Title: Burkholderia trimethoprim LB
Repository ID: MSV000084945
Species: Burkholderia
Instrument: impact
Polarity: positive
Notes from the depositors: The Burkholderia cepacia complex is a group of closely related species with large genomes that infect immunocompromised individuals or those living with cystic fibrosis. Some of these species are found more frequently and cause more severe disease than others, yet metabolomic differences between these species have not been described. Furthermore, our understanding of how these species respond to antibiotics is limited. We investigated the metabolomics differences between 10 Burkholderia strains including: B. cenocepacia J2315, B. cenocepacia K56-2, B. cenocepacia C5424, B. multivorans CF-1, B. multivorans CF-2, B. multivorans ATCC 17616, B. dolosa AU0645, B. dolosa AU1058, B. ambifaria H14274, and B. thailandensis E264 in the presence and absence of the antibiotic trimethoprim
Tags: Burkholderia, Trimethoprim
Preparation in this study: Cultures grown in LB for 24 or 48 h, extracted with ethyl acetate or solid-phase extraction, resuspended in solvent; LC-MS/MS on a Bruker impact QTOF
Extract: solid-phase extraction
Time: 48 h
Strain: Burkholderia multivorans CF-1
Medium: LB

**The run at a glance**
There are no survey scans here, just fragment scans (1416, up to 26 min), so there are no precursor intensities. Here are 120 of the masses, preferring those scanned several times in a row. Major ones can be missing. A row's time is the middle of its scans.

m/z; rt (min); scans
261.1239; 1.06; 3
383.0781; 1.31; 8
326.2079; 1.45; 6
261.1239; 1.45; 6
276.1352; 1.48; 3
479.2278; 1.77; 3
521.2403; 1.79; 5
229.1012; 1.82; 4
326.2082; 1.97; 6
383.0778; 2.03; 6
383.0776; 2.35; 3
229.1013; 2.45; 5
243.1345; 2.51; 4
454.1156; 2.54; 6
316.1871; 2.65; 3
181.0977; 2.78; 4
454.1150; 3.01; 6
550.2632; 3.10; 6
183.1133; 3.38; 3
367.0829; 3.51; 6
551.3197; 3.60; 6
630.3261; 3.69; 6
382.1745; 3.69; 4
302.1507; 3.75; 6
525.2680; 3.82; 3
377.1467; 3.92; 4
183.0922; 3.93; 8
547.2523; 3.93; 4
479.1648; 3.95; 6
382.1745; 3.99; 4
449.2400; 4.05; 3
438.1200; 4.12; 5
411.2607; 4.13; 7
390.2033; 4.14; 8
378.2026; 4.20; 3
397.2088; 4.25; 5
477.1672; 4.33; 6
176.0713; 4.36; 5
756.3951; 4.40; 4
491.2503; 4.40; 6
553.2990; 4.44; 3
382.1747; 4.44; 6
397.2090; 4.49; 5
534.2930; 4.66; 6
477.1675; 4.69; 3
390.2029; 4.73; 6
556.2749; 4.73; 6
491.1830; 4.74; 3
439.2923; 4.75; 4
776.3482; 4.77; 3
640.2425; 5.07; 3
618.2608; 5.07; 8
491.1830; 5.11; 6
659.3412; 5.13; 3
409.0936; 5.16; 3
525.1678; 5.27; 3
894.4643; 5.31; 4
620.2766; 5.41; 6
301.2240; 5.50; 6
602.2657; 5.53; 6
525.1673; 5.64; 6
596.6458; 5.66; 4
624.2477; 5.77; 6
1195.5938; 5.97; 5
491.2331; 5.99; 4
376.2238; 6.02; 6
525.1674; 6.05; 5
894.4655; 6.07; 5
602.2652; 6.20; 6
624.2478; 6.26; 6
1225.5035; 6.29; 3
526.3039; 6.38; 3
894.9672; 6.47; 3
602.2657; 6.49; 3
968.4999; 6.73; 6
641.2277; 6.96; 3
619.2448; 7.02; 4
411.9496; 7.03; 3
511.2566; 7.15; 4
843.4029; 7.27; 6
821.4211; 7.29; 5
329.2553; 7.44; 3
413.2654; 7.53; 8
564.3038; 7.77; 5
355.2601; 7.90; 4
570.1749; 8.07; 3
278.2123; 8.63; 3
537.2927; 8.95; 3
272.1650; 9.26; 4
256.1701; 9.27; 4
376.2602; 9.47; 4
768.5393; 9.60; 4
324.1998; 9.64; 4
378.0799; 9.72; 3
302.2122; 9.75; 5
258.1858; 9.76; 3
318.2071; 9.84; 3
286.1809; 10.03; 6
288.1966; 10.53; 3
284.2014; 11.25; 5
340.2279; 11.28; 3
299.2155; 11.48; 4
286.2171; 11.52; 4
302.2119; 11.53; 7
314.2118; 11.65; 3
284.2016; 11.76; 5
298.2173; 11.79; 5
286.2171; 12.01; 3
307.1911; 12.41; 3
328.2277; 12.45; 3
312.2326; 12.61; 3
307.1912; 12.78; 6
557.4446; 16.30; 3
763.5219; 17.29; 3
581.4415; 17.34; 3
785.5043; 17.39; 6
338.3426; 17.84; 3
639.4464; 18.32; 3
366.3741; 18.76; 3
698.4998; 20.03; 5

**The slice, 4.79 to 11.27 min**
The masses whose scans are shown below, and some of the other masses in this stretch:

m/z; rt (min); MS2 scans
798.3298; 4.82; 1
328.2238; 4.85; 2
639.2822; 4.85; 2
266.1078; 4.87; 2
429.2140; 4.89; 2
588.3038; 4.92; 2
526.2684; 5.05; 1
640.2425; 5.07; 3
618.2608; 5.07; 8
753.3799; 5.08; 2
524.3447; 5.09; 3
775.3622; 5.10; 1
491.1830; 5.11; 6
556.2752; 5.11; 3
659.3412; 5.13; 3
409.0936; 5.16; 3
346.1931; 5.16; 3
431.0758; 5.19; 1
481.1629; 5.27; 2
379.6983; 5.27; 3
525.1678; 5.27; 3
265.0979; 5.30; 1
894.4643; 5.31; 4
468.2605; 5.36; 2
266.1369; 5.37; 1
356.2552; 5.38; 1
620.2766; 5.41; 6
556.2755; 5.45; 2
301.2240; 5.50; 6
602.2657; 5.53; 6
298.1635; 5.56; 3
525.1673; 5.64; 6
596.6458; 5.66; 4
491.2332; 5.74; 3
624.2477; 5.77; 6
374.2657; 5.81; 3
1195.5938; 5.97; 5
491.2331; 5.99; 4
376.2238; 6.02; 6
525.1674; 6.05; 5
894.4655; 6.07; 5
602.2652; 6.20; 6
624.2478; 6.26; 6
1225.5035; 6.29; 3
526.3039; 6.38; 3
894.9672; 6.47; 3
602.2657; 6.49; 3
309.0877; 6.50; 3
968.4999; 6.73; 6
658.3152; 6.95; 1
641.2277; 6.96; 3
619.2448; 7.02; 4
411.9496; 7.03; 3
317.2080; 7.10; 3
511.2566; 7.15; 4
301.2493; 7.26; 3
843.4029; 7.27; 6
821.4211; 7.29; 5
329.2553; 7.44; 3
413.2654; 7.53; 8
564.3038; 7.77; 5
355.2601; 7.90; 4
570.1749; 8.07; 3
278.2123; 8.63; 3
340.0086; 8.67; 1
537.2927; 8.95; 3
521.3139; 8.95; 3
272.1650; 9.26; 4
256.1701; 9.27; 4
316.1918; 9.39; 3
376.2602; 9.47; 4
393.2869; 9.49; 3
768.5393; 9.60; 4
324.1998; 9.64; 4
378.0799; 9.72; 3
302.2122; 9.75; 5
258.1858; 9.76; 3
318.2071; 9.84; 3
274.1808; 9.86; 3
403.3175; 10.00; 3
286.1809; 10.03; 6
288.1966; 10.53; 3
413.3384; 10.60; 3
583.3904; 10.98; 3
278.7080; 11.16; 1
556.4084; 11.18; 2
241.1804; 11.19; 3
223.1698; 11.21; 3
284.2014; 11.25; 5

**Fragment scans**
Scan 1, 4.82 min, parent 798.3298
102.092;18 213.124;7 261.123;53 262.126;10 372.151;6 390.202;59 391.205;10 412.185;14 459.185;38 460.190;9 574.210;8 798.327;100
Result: C35H49N7NaO13+; most likely C35H49N7O13 as [M+Na]+. No structure assigned. Another ion of the same compound would help confirm this. (p = 0.89).
Peak formulas, by exact mass: 798.327: C35H49N7NaO13+ precursor; 261.123: C14H17N2O3+; 213.124: C10H17N2O3+; 102.092: C5H12NO+

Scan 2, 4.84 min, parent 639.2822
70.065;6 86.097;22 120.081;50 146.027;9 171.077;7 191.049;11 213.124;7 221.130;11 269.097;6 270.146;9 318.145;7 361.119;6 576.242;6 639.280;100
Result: Fragments with one fitting formula: 171.077 C7H11N2O3+, 120.081 C8H10N+, 86.097 C5H12N+, 70.065 C4H8N+. Commonly read as 120.081 (phenylalanine immonium), 86.097 (leucine or isoleucine immonium), though other structures fit.

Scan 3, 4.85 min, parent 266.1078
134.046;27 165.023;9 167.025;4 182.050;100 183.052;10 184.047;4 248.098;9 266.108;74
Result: [M+H]+ of C11H15N5OS, probably CSc1nc(NCC=C(C)CO)c2[nH]cnc2n1. (p = 0.73). Likely class: Imidazopyrimidines.
Peak formulas, by exact mass: 266.108: C11H16N5OS+ precursor; 182.050: C6H8N5S+ (piece *Nc1nc(SC)nc2nc[nH]c12); 165.023: C6H5N4S+ (piece *c1nc(SC)nc2nc[nH]c12); 134.046: C5H4N5+
Ranked candidates for C11H15N5OS [M+H]+: CSc1nc(NCC=C(C)CO)c2[nH]cnc2n1: 0.73; something else: 0.27

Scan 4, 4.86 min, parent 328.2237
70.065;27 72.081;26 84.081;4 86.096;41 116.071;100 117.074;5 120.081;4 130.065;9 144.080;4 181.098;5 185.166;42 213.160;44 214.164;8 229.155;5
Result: C16H30N3O4+; most likely C16H29N3O4 as [M+H]+. No structure assigned. (p = 0.99). Likely class: Carboxylic acids and derivatives.
Peak formulas, by exact mass: 229.155: C11H21N2O3+ loss of C5H9NO; 213.160: C11H21N2O2+; 185.166: C10H21N2O+; 181.098: C9H13N2O2+; 130.065: C9H8N+; 116.071: C5H10NO2+; 86.096: C5H12N+; 72.081: C4H10N+; 70.065: C4H8N+
Ranked candidates for C16H29N3O4 [M+H]+: Ile-Val-Pro, CCC(C)C(N)C(=O)NC(C(=O)N1CCCC1C(=O)O)C(C)C: 0.10; Val-Ile-Pro, CCC(C)C(NC(=O)C(N)C(C)C)C(=O)N1CCCC1C(=O)O: 0.08; Leu-Val-Pro, CC(C)CC(N)C(=O)NC(C(=O)N1CCCC1C(=O)O)C(C)C: 0.06; Val-Leu-Pro, CC(C)CC(NC(=O)C(N)C(C)C)C(=O)N1CCCC1C(=O)O: 0.04; something else: 0.72

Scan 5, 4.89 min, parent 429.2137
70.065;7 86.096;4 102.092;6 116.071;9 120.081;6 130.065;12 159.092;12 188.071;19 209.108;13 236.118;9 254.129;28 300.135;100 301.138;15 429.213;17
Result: Ion formula probably C22H29N4O5+. (p = 0.65). Likely class: Carboxylic acids and derivatives.
Peak formulas, by exact mass: 429.213: C22H29N4O5+ precursor; 300.135: C16H18N3O3+; 254.129: C15H16N3O+; 236.118: C15H14N3+; 209.108: C14H13N2+; 188.071: C11H10NO2+; 159.092: C10H11N2+; 130.065: C9H8N+; 120.081: C8H10N+; 116.071: C5H10NO2+; 102.092: C5H12NO+; 86.096: C5H12N+; 70.065: C4H8N+

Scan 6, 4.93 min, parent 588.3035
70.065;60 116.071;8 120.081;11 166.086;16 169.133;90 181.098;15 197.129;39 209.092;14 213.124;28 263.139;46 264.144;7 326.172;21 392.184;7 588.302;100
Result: [M+H]+ of C29H41N5O8; probably CC(C)C(NC(=O)C1CCCN1)C(=O)NC(CCC(=O)O)C(=O)N1CCCC1C(=O)NC(Cc1ccccc1)C(=O)O or a near isomer. (p = 0.76).
Peak formulas, by exact mass: 588.302: C29H42N5O8+ precursor; 326.172: C15H24N3O5+; 263.139: C14H19N2O3+; 213.124: C10H17N2O3+; 209.092: C10H13N2O3+; 197.129: C10H17N2O2+; 181.098: C9H13N2O2+; 169.133: C9H17N2O+; 166.086: C9H12NO2+; 120.081: C8H10N+; 116.071: C5H10NO2+; 70.065: C4H8N+

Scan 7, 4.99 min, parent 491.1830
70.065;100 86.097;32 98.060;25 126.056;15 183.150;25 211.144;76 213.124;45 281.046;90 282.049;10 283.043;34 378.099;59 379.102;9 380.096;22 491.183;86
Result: Fragments with one fitting formula: 126.056 C6H8NO2+, 98.060 C5H8NO+, 86.097 C5H12N+, 70.065 C4H8N+. Commonly read as 86.097 (leucine or isoleucine immonium), 70.065 (proline immonium), though other structures fit.

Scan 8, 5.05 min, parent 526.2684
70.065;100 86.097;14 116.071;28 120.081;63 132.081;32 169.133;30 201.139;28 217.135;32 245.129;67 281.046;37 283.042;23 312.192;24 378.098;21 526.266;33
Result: Fragments with one fitting formula: 132.081 C9H10N+, 120.081 C8H10N+, 116.071 C5H10NO2+, 86.097 C5H12N+, 70.065 C4H8N+. Commonly read as 120.081 (phenylalanine immonium), 70.065 (proline immonium), though other structures fit.

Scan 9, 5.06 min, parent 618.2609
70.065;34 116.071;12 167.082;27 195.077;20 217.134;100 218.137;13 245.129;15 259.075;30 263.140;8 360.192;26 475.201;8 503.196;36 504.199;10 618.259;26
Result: C29H40N5O8S+; most likely C29H39N5O8S as [M+H]+. No structure assigned. (p = 0.98).
Peak formulas, by exact mass: 618.259: C29H40N5O8S+ precursor; 503.196: C24H31N4O6S+; 475.201: C23H31N4O5S+; 263.140: C14H19N2O3+; 245.129: C14H17N2O2+; 217.134: C13H17N2O+; 195.077: C9H11N2O3+; 167.082: C8H11N2O2+; 116.071: C5H10NO2+; 70.065: C4H8N+
Ranked candidates for C29H39N5O8S [M+H]+: CS(=O)CCC(NC(=O)C1CCC(=O)N1)C(=O)N1CCCC1C(=O)NC(Cc1ccccc1)C(=O)N1CCCC1C(=O)O (in silico): 0.12; something else: 0.88

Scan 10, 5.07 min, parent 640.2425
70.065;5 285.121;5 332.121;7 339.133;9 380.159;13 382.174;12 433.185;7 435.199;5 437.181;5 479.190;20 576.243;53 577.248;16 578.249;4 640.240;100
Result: Comes out with scan 9, and together they fit one molecule, C29H39N5O8S, as [M+H]+ there and [M+Na]+ here. So this ion is probably C29H39N5NaO8S+.
Peak formulas, by exact mass: 640.240: C29H39N5NaO8S+ precursor; 576.243: C28H35N5NaO7+ loss of CH4OS; 332.121: C11H18N5O7+; 285.121: C14H18N2NaO3+; 70.065: C4H8N+

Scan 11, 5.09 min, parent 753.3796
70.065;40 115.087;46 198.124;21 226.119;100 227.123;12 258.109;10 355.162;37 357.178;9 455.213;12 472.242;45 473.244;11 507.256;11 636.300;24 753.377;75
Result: C33H53N8O12+; most likely C33H52N8O12 as [M+H]+. No structure assigned. (p = 0.90).
Peak formulas, by exact mass: 753.377: C33H53N8O12+ precursor; 636.300: C28H42N7O10+; 472.242: C20H34N5O8+; 355.162: C15H23N4O6+; 226.119: C10H16N3O3+; 198.124: C9H16N3O2+; 115.087: C5H11N2O+; 70.065: C4H8N+

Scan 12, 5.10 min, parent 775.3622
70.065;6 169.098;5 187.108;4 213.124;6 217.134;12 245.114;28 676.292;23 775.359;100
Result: Appears at about the same time as scan 11, and the two masses fit one molecule, C33H52N8O12, as [M+H]+ there and [M+Na]+ here. The ion is then C33H52N8NaO12+.
Peak formulas, by exact mass: 775.359: C33H52N8NaO12+ precursor; 676.292: C28H43N7NaO11+ loss of C5H9NO; 245.114: C10H17N2O5+; 217.134: C13H17N2O+; 213.124: C10H17N2O3+; 187.108: C8H15N2O3+; 169.098: C8H13N2O2+; 70.065: C4H8N+

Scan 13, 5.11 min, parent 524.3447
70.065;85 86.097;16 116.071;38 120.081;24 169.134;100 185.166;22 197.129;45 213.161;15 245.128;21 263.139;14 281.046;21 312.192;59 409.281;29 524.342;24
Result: [M+H]+ of C26H45N5O6; a weak lead is CC(C)CC(NC(=O)C(N)C(C)C)C(=O)N1CCCC1C(=O)NC(C(=O)N1CCCC1C(=O)O)C(C)C or something close to it. (p = 0.53). Likely class: Polypeptides.
Peak formulas, by exact mass: 524.342: C26H46N5O6+ precursor; 409.281: C21H37N4O4+; 312.192: C15H26N3O4+; 263.139: C14H19N2O3+; 245.128: C14H17N2O2+; 213.161: C11H21N2O2+; 197.129: C10H17N2O2+; 185.166: C10H21N2O+; 169.134: C9H17N2O+; 120.081: C8H10N+; 116.071: C5H10NO2+; 86.097: C5H12N+; 70.065: C4H8N+
Ranked candidates for C26H45N5O6 [M+H]+: CC(C)CC(NC(=O)C(N)C(C)C)C(=O)N1CCCC1C(=O)NC(C(=O)N1CCCC1C(=O)O)C(C)C: 0.35; CCC(C)C(NC(=O)C(N)C(C)C)C(=O)N1CCCC1C(=O)NC(C(=O)N1CCCC1C(=O)O)C(C)C (in silico): 0.03; something else: 0.62

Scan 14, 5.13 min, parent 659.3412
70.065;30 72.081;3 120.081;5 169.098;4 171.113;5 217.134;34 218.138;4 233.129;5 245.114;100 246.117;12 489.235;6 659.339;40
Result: [M+H]+ of C32H46N6O9; a weak lead is CC(NC(=O)C(N)C(C)C)C(=O)N1CCCC1C(=O)NC(Cc1ccccc1)C(=O)N1CCCC1C(=O)NC(CCC(=O)O)C(=O)O or something close to it. (p = 0.52). Likely class: Carboxylic acids and derivatives.
Peak formulas, by exact mass: 659.339: C32H47N6O9+ precursor; 489.235: C24H33N4O7+; 245.114: C10H17N2O5+; 233.129: C13H17N2O2+; 217.134: C13H17N2O+; 171.113: C8H15N2O2+; 169.098: C8H13N2O2+; 120.081: C8H10N+; 70.065: C4H8N+
Ranked candidates for C32H46N6O9 [M+H]+: CC(NC(=O)C(N)C(C)C)C(=O)N1CCCC1C(=O)NC(Cc1ccccc1)C(=O)N1CCCC1C(=O)NC(CCC(=O)O)C(=O)O: 0.39; something else: 0.61

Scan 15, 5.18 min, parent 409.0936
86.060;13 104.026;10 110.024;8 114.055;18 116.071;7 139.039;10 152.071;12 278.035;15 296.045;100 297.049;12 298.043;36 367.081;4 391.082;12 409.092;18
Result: C16H23Cl2N2O6+; most likely C16H22Cl2N2O6 as [M+H]+. No structure assigned. (p = 0.90).
Peak formulas, by exact mass: 409.092: C16H23Cl2N2O6+ precursor; 391.082: C16H21Cl2N2O5+ loss of H2O; 296.045: C11H16Cl2NO4+; 278.035: C11H14Cl2NO3+; 152.071: C8H10NO2+; 139.039: C7H7O3+; 116.071: C5H10NO2+; 114.055: C5H8NO2+; 110.024: C5H4NO2+; 104.026: C4H7ClN+; 86.060: C4H8NO+
Ranked candidates for C16H22Cl2N2O6 [M+H]+: CC(=O)NC(C)C(=O)NC1C2CC(O)CC(O)=C2C(=O)OC1(C)C(Cl)Cl (in silico): 0.18; something else: 0.82

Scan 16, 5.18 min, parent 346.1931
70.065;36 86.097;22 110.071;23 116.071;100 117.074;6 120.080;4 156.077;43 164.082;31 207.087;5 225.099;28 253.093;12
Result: Fragments with one fitting formula: 156.077 C6H10N3O2+, 116.071 C5H10NO2+, 110.071 C5H8N3+, 86.097 C5H12N+, 70.065 C4H8N+. Commonly read as 110.071 (histidine immonium), 86.097 (leucine or isoleucine immonium), 70.065 (proline immonium), though other structures fit. Candidate ion formulas, none certain: C19H25FN3O2+, score 0.25.

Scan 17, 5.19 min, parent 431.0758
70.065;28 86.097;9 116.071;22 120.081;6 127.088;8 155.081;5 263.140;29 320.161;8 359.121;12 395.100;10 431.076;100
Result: Appears at about the same time as scan 15, and together they fit one molecule, C16H22Cl2N2O6, as [M+H]+ there and [M+Na]+ here. The ion is then C16H22Cl2N2NaO6+.
Peak formulas, by exact mass: 431.076: C16H22Cl2N2NaO6+ precursor; 395.100: C16H21ClN2NaO6+ loss of HCl; 263.140: C14H19N2O3+; 155.081: C7H11N2O2+; 120.081: C8H10N+; 116.071: C5H10NO2+; 86.097: C5H12N+; 70.065: C4H8N+

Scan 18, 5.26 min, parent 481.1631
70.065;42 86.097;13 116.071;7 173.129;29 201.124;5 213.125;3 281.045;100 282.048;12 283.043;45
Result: Fragments with one fitting formula: 173.129 C8H17N2O2+, 116.071 C5H10NO2+, 86.097 C5H12N+, 70.065 C4H8N+. Commonly read as 70.065 (proline immonium), though other structures fit.

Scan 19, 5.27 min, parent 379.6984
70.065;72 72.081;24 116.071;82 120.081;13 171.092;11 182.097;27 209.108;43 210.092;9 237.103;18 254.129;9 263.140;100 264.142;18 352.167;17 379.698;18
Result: Fragments with one fitting formula: 171.092 C11H11N2+, 120.081 C8H10N+, 116.071 C5H10NO2+, 72.081 C4H10N+, 70.065 C4H8N+. Commonly read as 70.065 (proline immonium), though other structures fit.

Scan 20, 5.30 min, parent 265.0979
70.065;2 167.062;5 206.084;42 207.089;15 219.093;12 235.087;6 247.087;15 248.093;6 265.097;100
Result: [M+H]+ of C16H12N2O2, probably Perlolyrine, OCc1ccc(-c2nccc3c2[nH]c2ccccc23)o1. (p = 0.74).
Peak formulas, by exact mass: 265.097: C16H13N2O2+ precursor; 247.087: C16H11N2O+ loss of H2O; 235.087: C15H11N2O+ loss of CH2O; 219.093: C15H11N2+ loss of CH2O2; 206.084: C14H10N2+•
Ranked candidates for C16H12N2O2 [M+H]+: Perlolyrine, OCc1ccc(-c2nccc3c2[nH]c2ccccc23)o1: 0.74; something else: 0.26

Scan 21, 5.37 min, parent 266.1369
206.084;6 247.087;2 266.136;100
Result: Ion formula C12H21NNaO4+; adduct and structure open. Another ion of the same compound would help confirm this.

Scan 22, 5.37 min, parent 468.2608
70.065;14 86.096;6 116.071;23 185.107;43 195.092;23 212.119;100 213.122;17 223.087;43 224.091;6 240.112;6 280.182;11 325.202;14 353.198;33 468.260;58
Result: Fragments with one fitting formula: 116.071 C5H10NO2+, 86.096 C5H12N+, 70.065 C4H8N+.

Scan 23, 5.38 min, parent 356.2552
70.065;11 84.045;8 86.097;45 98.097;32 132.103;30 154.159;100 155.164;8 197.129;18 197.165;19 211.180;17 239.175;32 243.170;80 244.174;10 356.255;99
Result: C18H34N3O4+; most likely C18H33N3O4 as [M+H]+. No structure assigned. (p = 0.78). Likely class: Carboxylic acids and derivatives.
Peak formulas, by exact mass: 356.255: C18H34N3O4+ precursor; 243.170: C12H23N2O3+; 239.175: C13H23N2O2+; 211.180: C12H23N2O+; 197.165: C11H21N2O+; 197.129: C10H17N2O2+; 154.159: C10H20N+; 132.103: C6H14NO2+; 98.097: C6H12N+; 86.097: C5H12N+; 84.045: C4H6NO+; 70.065: C4H8N+

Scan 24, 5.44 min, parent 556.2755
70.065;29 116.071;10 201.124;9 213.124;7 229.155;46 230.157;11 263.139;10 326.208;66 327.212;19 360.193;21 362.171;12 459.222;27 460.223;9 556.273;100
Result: Ion formula probably C26H39N5NaO7+. (p = 0.59).
Peak formulas, by exact mass: 556.273: C26H39N5NaO7+ precursor; 459.222: C21H32N4NaO6+ loss of C5H7NO; 360.193: C19H26N3O4+; 326.208: C16H28N3O4+; 263.139: C14H19N2O3+; 229.155: C11H21N2O3+; 213.124: C10H17N2O3+; 201.124: C9H17N2O3+; 116.071: C5H10NO2+; 70.065: C4H8N+
Ranked candidates for C26H39N5O7 [M+Na]+: CCC(C)C(NC(=O)C1CCCN1C(=O)C1CCC(=O)N1)C(=O)N1CCCC1C(=O)N1CCCC1C(=O)O (in silico): 0.06; CC(C)CC(NC(=O)C1CCCN1C(=O)C1CCC(=O)N1)C(=O)N1CCCC1C(=O)N1CCCC1C(=O)O (in silico): 0.04; something else: 0.90

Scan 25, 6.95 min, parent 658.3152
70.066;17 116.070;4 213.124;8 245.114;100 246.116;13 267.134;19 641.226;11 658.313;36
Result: Fragments with one fitting formula: 70.066 C4H8N+. Commonly read as 70.066 (proline immonium), though other structures fit.

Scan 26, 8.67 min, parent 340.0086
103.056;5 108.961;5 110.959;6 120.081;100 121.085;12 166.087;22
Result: Fragments with one fitting formula: 120.081 C8H10N+. Commonly read as 120.081 (phenylalanine immonium), though other structures fit.

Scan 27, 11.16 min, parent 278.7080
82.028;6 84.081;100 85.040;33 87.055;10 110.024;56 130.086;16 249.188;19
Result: Unknown.

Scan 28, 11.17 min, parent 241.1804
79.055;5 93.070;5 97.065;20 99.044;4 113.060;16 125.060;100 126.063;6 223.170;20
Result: Ion formula C14H25O3+; adduct and structure open. (p = 1.00).
Peak formulas, by exact mass: 223.170: C14H23O2+ loss of H2O; 125.060: C7H9O2+; 113.060: C6H9O2+; 99.044: C5H7O2+; 97.065: C6H9O+; 93.070: C7H9+; 79.055: C6H7+

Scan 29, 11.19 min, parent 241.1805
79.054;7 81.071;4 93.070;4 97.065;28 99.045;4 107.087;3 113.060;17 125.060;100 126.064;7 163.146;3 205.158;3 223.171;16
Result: C14H25O3+; most likely C14H24O3 as [M+H]+. No structure assigned. (p = 0.98).
Peak formulas, by exact mass: 125.060: C7H9O2+; 113.060: C6H9O2+; 99.045: C5H7O2+; 97.065: C6H9O+; 93.070: C7H9+; 79.054: C6H7+
Ranked candidates for C14H24O3 [M+H]+: 5-hydroxy-3,4-dimethyl-5-octylfuran-2-one, CCCCCCCCC1(O)OC(=O)C(C)=C1C: 0.11; 4-hydroxy-2-methyl-5-octyl-2,3-dihydropyran-6-one, CCCCCCCCC1=C(O)CC(C)OC1=O: 0.05; something else: 0.84

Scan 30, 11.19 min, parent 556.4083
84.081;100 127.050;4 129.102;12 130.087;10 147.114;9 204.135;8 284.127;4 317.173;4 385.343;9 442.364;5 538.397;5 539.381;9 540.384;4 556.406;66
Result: C28H54N5O6+; most likely C28H53N5O6 as [M+H]+. No structure assigned. (p = 0.99). Likely class: Carboxylic acids and derivatives.
Peak formulas, by exact mass: 556.406: C28H54N5O6+ precursor; 539.381: C28H51N4O6+ loss of NH3; 538.397: C28H52N5O5+ loss of H2O; 442.364: C24H48N3O4+; 385.343: C22H45N2O3+; 204.135: C8H18N3O3+; 147.114: C6H15N2O2+; 130.087: C6H12NO2+; 129.102: C6H13N2O+; 127.050: C5H7N2O2+; 84.081: C5H10N+

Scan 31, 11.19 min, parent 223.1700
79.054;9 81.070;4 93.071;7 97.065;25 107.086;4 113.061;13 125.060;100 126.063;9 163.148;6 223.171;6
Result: Elutes with scan 29, and the two masses fit one molecule, C14H24O3, as [M+H]+ there and [M+H-H2O]+ here. The ion is then C14H23O2+.
Peak formulas, by exact mass: 223.171: C14H23O2+ precursor; 163.148: C12H19+ loss of C2H4O2; 125.060: C7H9O2+ loss of C7H14; 113.061: C6H9O2+; 107.086: C8H11+; 97.065: C6H9O+; 93.071: C7H9+; 81.070: C6H9+; 79.054: C6H7+

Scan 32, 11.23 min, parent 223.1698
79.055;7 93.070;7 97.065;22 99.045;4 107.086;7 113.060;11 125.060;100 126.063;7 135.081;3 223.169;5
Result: Appears at about the same time as scan 29, and the two masses fit one molecule, C14H24O3, as [M+H]+ there and [M+H-H2O]+ here. The ion is then C14H23O2+.
Peak formulas, by exact mass: 223.169: C14H23O2+ precursor; 125.060: C7H9O2+ loss of C7H14; 113.060: C6H9O2+; 107.086: C8H11+; 97.065: C6H9O+; 93.070: C7H9+; 79.055: C6H7+

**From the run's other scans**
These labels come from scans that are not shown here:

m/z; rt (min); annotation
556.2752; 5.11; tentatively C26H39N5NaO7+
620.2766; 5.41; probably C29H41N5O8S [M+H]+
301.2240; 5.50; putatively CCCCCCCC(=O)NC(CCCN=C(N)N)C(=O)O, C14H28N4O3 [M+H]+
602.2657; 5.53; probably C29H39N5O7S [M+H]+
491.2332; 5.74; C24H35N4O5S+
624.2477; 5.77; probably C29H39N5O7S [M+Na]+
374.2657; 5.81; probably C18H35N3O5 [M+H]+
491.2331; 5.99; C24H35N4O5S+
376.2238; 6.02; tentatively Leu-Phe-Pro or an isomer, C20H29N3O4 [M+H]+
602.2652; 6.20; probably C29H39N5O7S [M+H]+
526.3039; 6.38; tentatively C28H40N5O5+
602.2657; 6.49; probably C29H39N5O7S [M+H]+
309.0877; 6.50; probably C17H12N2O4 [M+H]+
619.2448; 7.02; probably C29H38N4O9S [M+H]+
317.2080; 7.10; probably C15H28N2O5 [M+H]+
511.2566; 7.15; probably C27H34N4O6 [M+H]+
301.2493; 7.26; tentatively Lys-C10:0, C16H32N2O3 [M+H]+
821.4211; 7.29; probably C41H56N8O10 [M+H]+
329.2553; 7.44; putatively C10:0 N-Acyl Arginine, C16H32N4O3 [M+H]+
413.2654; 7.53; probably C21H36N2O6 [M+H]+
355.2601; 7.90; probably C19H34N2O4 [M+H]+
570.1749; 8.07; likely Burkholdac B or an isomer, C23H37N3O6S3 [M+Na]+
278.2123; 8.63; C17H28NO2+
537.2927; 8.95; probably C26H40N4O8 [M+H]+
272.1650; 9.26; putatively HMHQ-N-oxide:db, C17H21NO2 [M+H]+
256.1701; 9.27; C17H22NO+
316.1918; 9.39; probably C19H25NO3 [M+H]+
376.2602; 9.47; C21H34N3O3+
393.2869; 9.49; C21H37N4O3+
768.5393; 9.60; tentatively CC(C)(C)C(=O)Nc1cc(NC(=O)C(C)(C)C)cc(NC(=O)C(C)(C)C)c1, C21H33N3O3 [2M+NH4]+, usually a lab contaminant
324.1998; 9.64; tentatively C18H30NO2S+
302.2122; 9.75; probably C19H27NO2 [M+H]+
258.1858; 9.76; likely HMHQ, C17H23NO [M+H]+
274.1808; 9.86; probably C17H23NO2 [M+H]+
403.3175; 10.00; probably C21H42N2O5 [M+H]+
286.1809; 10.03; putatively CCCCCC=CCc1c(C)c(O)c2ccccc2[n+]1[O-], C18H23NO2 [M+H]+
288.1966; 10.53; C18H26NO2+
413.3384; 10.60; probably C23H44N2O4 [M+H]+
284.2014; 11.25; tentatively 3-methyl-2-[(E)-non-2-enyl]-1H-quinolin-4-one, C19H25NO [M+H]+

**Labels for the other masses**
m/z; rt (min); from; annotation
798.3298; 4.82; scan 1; probably C35H49N7O13 [M+Na]+
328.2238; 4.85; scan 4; probably C16H29N3O4 [M+H]+
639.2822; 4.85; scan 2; unlabelled
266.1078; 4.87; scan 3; likely CSc1nc(NCC=C(C)CO)c2[nH]cnc2n1, C11H15N5OS [M+H]+
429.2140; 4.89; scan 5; tentatively C22H29N4O5+
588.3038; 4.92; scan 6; likely CC(C)C(NC(=O)C1CCCN1)C(=O)NC(CCC(=O)O)C(=O)N1CCCC1C(=O)NC(Cc1ccccc1)C(=O)O or an isomer, C29H41N5O8 [M+H]+
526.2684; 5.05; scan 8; unlabelled
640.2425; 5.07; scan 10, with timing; probably [M+Na]+ of the molecule that gives 618.2608 (C29H39N5O8S)
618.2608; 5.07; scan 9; probably C29H39N5O8S [M+H]+
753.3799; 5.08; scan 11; probably C33H52N8O12 [M+H]+
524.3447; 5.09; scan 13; tentatively CC(C)CC(NC(=O)C(N)C(C)C)C(=O)N1CCCC1C(=O)NC(C(=O)N1CCCC1C(=O)O)C(C)C or an isomer, C26H45N5O6 [M+H]+
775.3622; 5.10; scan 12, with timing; probably [M+Na]+ of the molecule that gives 753.3799 (C33H52N8O12)
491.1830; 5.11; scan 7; unlabelled
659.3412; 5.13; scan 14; tentatively CC(NC(=O)C(N)C(C)C)C(=O)N1CCCC1C(=O)NC(Cc1ccccc1)C(=O)N1CCCC1C(=O)NC(CCC(=O)O)C(=O)O or an isomer, C32H46N6O9 [M+H]+
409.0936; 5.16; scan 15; probably C16H22Cl2N2O6 [M+H]+
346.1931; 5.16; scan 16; unlabelled
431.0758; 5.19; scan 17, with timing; probably [M+Na]+ of the molecule that gives 409.0936 (C16H22Cl2N2O6)
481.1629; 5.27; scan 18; unlabelled
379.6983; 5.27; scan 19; unlabelled
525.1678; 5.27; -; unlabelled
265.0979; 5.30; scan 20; likely Perlolyrine, C16H12N2O2 [M+H]+
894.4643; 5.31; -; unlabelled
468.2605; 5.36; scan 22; unlabelled
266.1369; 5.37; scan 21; probably C12H21NNaO4+
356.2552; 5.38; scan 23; probably C18H33N3O4 [M+H]+
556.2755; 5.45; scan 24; tentatively C26H39N5NaO7+
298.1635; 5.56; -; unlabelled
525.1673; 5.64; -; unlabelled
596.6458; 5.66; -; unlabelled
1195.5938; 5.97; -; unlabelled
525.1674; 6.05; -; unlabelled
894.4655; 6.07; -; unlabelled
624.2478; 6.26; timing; probably [M+Na]+ of the molecule that gives 602.2652 (C29H39N5O7S)
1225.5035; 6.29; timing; probably [2M+Na]+ of the molecule that gives 602.2652 (C29H39N5O7S)
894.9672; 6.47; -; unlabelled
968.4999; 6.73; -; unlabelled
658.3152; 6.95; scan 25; unlabelled
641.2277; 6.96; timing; probably [M+Na]+ of the molecule that gives 619.2448 (C29H38N4O9S)
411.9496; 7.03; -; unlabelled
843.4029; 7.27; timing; probably [M+Na]+ of the molecule that gives 821.4211 (C41H56N8O10)
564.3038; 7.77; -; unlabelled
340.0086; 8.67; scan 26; unlabelled
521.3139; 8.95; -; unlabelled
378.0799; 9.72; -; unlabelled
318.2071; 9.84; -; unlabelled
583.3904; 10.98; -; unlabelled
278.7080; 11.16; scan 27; unlabelled
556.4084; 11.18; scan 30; probably C28H53N5O6 [M+H]+
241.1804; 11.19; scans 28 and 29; probably C14H24O3 [M+H]+
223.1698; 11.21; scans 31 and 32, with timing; probably [M+H-H2O]+ of the molecule that gives 241.1804 (C14H24O3)

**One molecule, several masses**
- At 5.07 min, 2 masses probably come from one molecule, C29H39N5O8S: 618.2608 [M+H]+ and 640.2425 [M+Na]+.
- At 5.08 min, 2 masses probably come from one molecule, C33H52N8O12: 753.3799 [M+H]+ and 775.3622 [M+Na]+.
- At 5.16 min, 2 masses probably come from one molecule, C16H22Cl2N2O6: 409.0936 [M+H]+ and 431.0758 [M+Na]+.
- At 6.20 min, 3 masses probably come from one molecule, C29H39N5O7S: 602.2652 [M+H]+, 624.2478 [M+Na]+ and 1225.5035 [2M+Na]+.
- At 7.02 min, 2 masses probably come from one molecule, C29H38N4O9S: 619.2448 [M+H]+ and 641.2277 [M+Na]+.
- At 7.29 min, 2 masses probably come from one molecule, C41H56N8O10: 821.4211 [M+H]+ and 843.4029 [M+Na]+.
- At 11.19 min, 2 masses probably come from one molecule, C14H24O3: 241.1804 [M+H]+ and 223.1698 [M+H-H2O]+.